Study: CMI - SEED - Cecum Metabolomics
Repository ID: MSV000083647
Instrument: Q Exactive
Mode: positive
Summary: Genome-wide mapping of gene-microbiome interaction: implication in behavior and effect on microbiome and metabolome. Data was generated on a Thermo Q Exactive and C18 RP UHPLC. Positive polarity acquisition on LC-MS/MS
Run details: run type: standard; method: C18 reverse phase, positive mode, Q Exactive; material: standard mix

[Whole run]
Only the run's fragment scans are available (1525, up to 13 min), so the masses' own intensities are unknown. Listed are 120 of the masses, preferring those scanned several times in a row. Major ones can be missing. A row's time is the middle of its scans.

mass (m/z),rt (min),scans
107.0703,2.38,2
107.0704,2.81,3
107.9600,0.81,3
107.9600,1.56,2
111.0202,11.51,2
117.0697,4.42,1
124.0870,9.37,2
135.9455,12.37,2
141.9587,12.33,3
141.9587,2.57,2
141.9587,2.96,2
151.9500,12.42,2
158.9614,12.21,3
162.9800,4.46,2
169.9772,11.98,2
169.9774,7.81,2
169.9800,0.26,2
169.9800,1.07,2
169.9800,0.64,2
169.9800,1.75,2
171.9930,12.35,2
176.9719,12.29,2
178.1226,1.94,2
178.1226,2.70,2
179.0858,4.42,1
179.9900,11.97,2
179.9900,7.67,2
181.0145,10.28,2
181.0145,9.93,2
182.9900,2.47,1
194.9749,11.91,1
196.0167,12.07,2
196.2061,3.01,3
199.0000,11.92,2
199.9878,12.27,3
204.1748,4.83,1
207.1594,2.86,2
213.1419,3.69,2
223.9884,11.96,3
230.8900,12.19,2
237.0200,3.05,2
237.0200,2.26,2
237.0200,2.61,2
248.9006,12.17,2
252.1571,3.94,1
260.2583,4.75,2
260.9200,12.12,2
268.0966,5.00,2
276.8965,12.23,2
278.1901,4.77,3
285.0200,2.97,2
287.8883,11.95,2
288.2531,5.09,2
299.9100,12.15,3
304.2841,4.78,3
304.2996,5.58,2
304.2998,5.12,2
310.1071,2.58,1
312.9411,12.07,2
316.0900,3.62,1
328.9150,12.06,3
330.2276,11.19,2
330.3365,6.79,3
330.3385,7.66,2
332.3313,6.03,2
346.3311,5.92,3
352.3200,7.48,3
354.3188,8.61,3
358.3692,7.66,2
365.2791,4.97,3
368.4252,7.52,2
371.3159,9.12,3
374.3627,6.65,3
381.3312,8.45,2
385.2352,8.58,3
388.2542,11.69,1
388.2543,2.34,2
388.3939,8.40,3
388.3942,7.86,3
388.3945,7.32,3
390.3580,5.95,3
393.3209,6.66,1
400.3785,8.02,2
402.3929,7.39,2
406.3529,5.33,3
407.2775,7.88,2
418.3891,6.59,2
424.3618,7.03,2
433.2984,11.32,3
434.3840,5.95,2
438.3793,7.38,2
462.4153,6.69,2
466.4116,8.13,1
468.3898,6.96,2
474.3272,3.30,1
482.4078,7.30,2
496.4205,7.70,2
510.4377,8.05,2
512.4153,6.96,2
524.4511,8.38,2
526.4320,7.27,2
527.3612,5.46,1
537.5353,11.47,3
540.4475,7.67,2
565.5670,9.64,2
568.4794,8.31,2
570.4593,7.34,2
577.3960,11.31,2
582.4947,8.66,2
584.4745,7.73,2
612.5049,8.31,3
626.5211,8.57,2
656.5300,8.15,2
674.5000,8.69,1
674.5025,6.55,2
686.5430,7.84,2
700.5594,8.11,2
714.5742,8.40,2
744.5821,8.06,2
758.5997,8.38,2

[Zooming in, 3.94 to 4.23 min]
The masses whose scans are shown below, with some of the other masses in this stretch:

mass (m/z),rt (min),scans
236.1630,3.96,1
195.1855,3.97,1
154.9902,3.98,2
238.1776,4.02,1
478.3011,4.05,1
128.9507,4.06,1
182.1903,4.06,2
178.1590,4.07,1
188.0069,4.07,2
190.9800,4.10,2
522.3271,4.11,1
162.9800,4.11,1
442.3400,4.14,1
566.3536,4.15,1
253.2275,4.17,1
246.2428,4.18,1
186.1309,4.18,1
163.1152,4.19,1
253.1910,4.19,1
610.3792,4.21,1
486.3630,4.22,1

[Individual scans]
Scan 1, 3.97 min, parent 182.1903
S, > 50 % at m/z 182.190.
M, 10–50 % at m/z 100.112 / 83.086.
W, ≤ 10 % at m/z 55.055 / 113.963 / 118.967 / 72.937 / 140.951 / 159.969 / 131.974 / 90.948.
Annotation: Assigned product ions: 100.112 C6H14N+, 83.086 C6H11+, 55.055 C4H7+. The ion is C12H24N+.

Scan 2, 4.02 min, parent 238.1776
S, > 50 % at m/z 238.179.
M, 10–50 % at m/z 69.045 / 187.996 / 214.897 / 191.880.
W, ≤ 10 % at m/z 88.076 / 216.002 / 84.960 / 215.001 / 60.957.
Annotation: Small ions: 88.076 C4H10NO+.

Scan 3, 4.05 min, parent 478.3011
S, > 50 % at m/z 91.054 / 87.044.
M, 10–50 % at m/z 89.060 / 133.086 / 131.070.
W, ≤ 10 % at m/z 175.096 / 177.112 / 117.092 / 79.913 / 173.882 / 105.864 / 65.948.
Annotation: Tentatively OCCOCCOCCOCCOCCOCCOCCOCCOCc1ccccc1 (C23H40O9, [M+NH4]+).
Chance of each structure for C23H40O9 [M+NH4]+: OCCOCCOCCOCCOCCOCCOCCOCCOCc1ccccc1 (0.63) | OCCOCCOCCOCCOCCOCCOCCOCC(O)Cc1ccccc1 (0.03) | something else (0.34)

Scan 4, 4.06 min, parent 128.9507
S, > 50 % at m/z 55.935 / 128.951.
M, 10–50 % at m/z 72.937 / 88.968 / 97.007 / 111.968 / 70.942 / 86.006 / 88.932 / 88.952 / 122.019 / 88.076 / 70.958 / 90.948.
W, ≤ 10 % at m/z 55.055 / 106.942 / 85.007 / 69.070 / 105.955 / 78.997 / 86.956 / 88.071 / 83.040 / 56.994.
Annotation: Reads as inorganic or metal-containing ion.

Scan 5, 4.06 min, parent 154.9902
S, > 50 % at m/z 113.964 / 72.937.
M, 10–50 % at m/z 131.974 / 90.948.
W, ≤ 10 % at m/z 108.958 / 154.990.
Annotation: Reads as inorganic or metal-containing ion.

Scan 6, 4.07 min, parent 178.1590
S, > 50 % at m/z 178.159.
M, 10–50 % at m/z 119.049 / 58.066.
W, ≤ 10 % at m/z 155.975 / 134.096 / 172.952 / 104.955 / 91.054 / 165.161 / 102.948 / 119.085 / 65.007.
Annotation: Assigned ions: 134.096 C9H12N+, 119.085 C9H11+, 91.054 C7H7+, 58.066 C3H8N+. Tentative composition C12H20N+.

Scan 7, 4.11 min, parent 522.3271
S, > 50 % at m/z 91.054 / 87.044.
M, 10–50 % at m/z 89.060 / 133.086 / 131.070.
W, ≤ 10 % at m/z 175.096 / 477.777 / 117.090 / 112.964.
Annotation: Assigned ions: 133.086 C6H13O3+, 91.054 C7H7+, 89.060 C4H9O2+, 87.044 C4H7O2+. [M+NH4]+ of C25H44O10, probably OCCOCCOCCOCCOCCOCCOCCOCCOCCOCc1ccccc1.
Chance of each structure for C25H44O10 [M+NH4]+: OCCOCCOCCOCCOCCOCCOCCOCCOCCOCc1ccccc1 (0.74) | something else (0.26)

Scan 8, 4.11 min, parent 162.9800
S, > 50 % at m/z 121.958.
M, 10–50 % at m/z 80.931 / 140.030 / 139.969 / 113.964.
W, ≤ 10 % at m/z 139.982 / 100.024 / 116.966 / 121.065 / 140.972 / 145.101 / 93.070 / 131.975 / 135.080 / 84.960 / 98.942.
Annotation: Reads as inorganic or metal-containing ion.

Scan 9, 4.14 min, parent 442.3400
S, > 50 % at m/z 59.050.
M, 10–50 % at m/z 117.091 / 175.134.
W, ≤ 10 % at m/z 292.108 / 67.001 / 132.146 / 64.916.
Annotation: Small ions: 117.091 C6H13O2+, 59.050 C3H7O+.

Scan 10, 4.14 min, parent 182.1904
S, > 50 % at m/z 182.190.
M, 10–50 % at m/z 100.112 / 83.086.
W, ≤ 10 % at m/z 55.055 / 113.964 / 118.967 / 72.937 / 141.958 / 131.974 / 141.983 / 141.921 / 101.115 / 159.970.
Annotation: Fragments: 100.112 C6H14N+, 83.086 C6H11+, 55.055 C4H7+. The ion is C12H24N+.

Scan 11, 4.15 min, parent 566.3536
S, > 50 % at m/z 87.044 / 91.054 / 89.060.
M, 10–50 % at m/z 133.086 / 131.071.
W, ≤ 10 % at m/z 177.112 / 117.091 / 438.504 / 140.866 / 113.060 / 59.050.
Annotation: Assigned ions: 91.054 C7H7+, 87.044 C4H7O2+. [M+NH4]+ of C27H48O11, probably OCCOCCOCCOCCOCCOCCOCCOCCOCCOCCOCc1ccccc1.
Chance of each structure for C27H48O11 [M+NH4]+: OCCOCCOCCOCCOCCOCCOCCOCCOCCOCCOCc1ccccc1 (0.74) | something else (0.26)

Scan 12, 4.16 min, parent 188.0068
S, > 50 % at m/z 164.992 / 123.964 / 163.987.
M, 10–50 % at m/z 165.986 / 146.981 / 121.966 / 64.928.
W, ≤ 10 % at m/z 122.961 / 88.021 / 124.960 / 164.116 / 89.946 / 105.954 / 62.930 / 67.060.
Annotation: Reads as inorganic or metal-containing ion.

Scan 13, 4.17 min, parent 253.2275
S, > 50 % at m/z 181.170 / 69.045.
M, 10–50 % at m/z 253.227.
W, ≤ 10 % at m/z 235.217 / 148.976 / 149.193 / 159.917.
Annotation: Fragments: 235.217 C15H27N2+, 181.170 C11H21N2+, 69.045 C3H5N2+. The ion is C15H29N2O+.

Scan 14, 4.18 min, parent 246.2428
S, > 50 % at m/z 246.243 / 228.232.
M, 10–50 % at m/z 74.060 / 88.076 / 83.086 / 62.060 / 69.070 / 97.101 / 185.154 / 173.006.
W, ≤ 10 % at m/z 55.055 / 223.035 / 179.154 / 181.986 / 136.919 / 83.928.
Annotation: Fragment formulas: 228.232 C14H30NO+, 88.076 C4H10NO+, 83.086 C6H11+, 74.060 C3H8NO+. Ion C14H32NO2+, likely [M+H]+ of C14H31NO2; structure open.
Chance of each structure for C14H31NO2 [M+H]+: 2-(2-hydroxyethylamino)dodecan-1-ol, CCCCCCCCCCC(CO)NCCO (0.34) | 1-(2-hydroxyethylamino)dodecan-2-ol, CCCCCCCCCCC(O)CNCCO (0.09) | something else (0.57)

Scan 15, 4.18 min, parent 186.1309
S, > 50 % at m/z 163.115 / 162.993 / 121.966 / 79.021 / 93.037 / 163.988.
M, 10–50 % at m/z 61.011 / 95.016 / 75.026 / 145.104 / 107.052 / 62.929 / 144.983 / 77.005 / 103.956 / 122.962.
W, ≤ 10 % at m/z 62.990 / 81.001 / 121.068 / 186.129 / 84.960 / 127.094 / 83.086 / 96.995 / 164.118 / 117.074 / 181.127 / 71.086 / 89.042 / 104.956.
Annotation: Tentative composition C10H20NS+. A better scan would help confirm this. Some main peaks are unassigned, so the spectrum may be mixed.

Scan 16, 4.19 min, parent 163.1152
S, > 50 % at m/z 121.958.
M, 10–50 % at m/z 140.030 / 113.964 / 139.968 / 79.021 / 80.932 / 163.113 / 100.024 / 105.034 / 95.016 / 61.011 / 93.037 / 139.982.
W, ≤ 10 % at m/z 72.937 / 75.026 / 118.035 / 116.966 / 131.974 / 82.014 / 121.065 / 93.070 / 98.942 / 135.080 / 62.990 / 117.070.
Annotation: Tentative composition C8H19OS+. The call may need more than this one scan. Some main peaks are unassigned, so the spectrum may be mixed.

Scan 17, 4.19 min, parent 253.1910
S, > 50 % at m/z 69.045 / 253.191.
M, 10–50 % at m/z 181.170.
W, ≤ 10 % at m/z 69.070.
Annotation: Assigned ions: 181.170 C11H21N2+, 69.045 C3H5N2+. Tentative composition C14H25N2O2+.
Chance of each structure for C14H24N2O2 [M+H]+: 11-imidazol-1-ylundecanoic acid, O=C(O)CCCCCCCCCCn1ccnc1 (0.11) | something else (0.89)

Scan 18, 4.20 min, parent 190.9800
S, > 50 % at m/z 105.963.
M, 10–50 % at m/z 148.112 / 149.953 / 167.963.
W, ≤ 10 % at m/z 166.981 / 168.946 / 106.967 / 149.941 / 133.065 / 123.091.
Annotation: Reads as inorganic or metal-containing ion.

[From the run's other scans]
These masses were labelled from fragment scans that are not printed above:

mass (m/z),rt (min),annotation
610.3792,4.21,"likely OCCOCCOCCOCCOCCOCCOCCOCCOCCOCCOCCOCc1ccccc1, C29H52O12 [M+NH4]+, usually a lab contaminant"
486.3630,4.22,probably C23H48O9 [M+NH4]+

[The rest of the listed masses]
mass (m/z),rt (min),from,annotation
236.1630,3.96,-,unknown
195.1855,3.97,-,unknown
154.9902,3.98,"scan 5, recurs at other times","probably an inorganic or metal-containing ion (perhaps background, or a peak's tail)"
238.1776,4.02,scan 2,unknown
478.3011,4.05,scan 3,"tentatively OCCOCCOCCOCCOCCOCCOCCOCCOCc1ccccc1, C23H40O9 [M+NH4]+, usually a lab contaminant"
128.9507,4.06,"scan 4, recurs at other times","probably an inorganic or metal-containing ion (perhaps background, or a peak's tail)"
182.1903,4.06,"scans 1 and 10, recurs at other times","C12H24N+ (perhaps background, or a peak's tail)"
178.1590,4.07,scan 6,tentatively C12H20N+
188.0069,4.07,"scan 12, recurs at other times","probably an inorganic or metal-containing ion (perhaps background, or a peak's tail)"
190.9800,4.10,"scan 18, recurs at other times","probably an inorganic or metal-containing ion (perhaps background, or a peak's tail)"
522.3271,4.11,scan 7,"likely OCCOCCOCCOCCOCCOCCOCCOCCOCCOCc1ccccc1, C25H44O10 [M+NH4]+, usually a lab contaminant"
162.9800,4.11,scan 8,probably an inorganic or metal-containing ion
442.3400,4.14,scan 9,unknown
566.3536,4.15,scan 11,"likely OCCOCCOCCOCCOCCOCCOCCOCCOCCOCCOCc1ccccc1, C27H48O11 [M+NH4]+, usually a lab contaminant"
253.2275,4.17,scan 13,C15H29N2O+
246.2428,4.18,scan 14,probably C14H31NO2 [M+H]+
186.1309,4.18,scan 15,tentatively C10H20NS+ (the spectrum may be mixed)
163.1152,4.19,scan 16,tentatively C8H19OS+ (the spectrum may be mixed)
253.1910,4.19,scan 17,tentatively C14H25N2O2+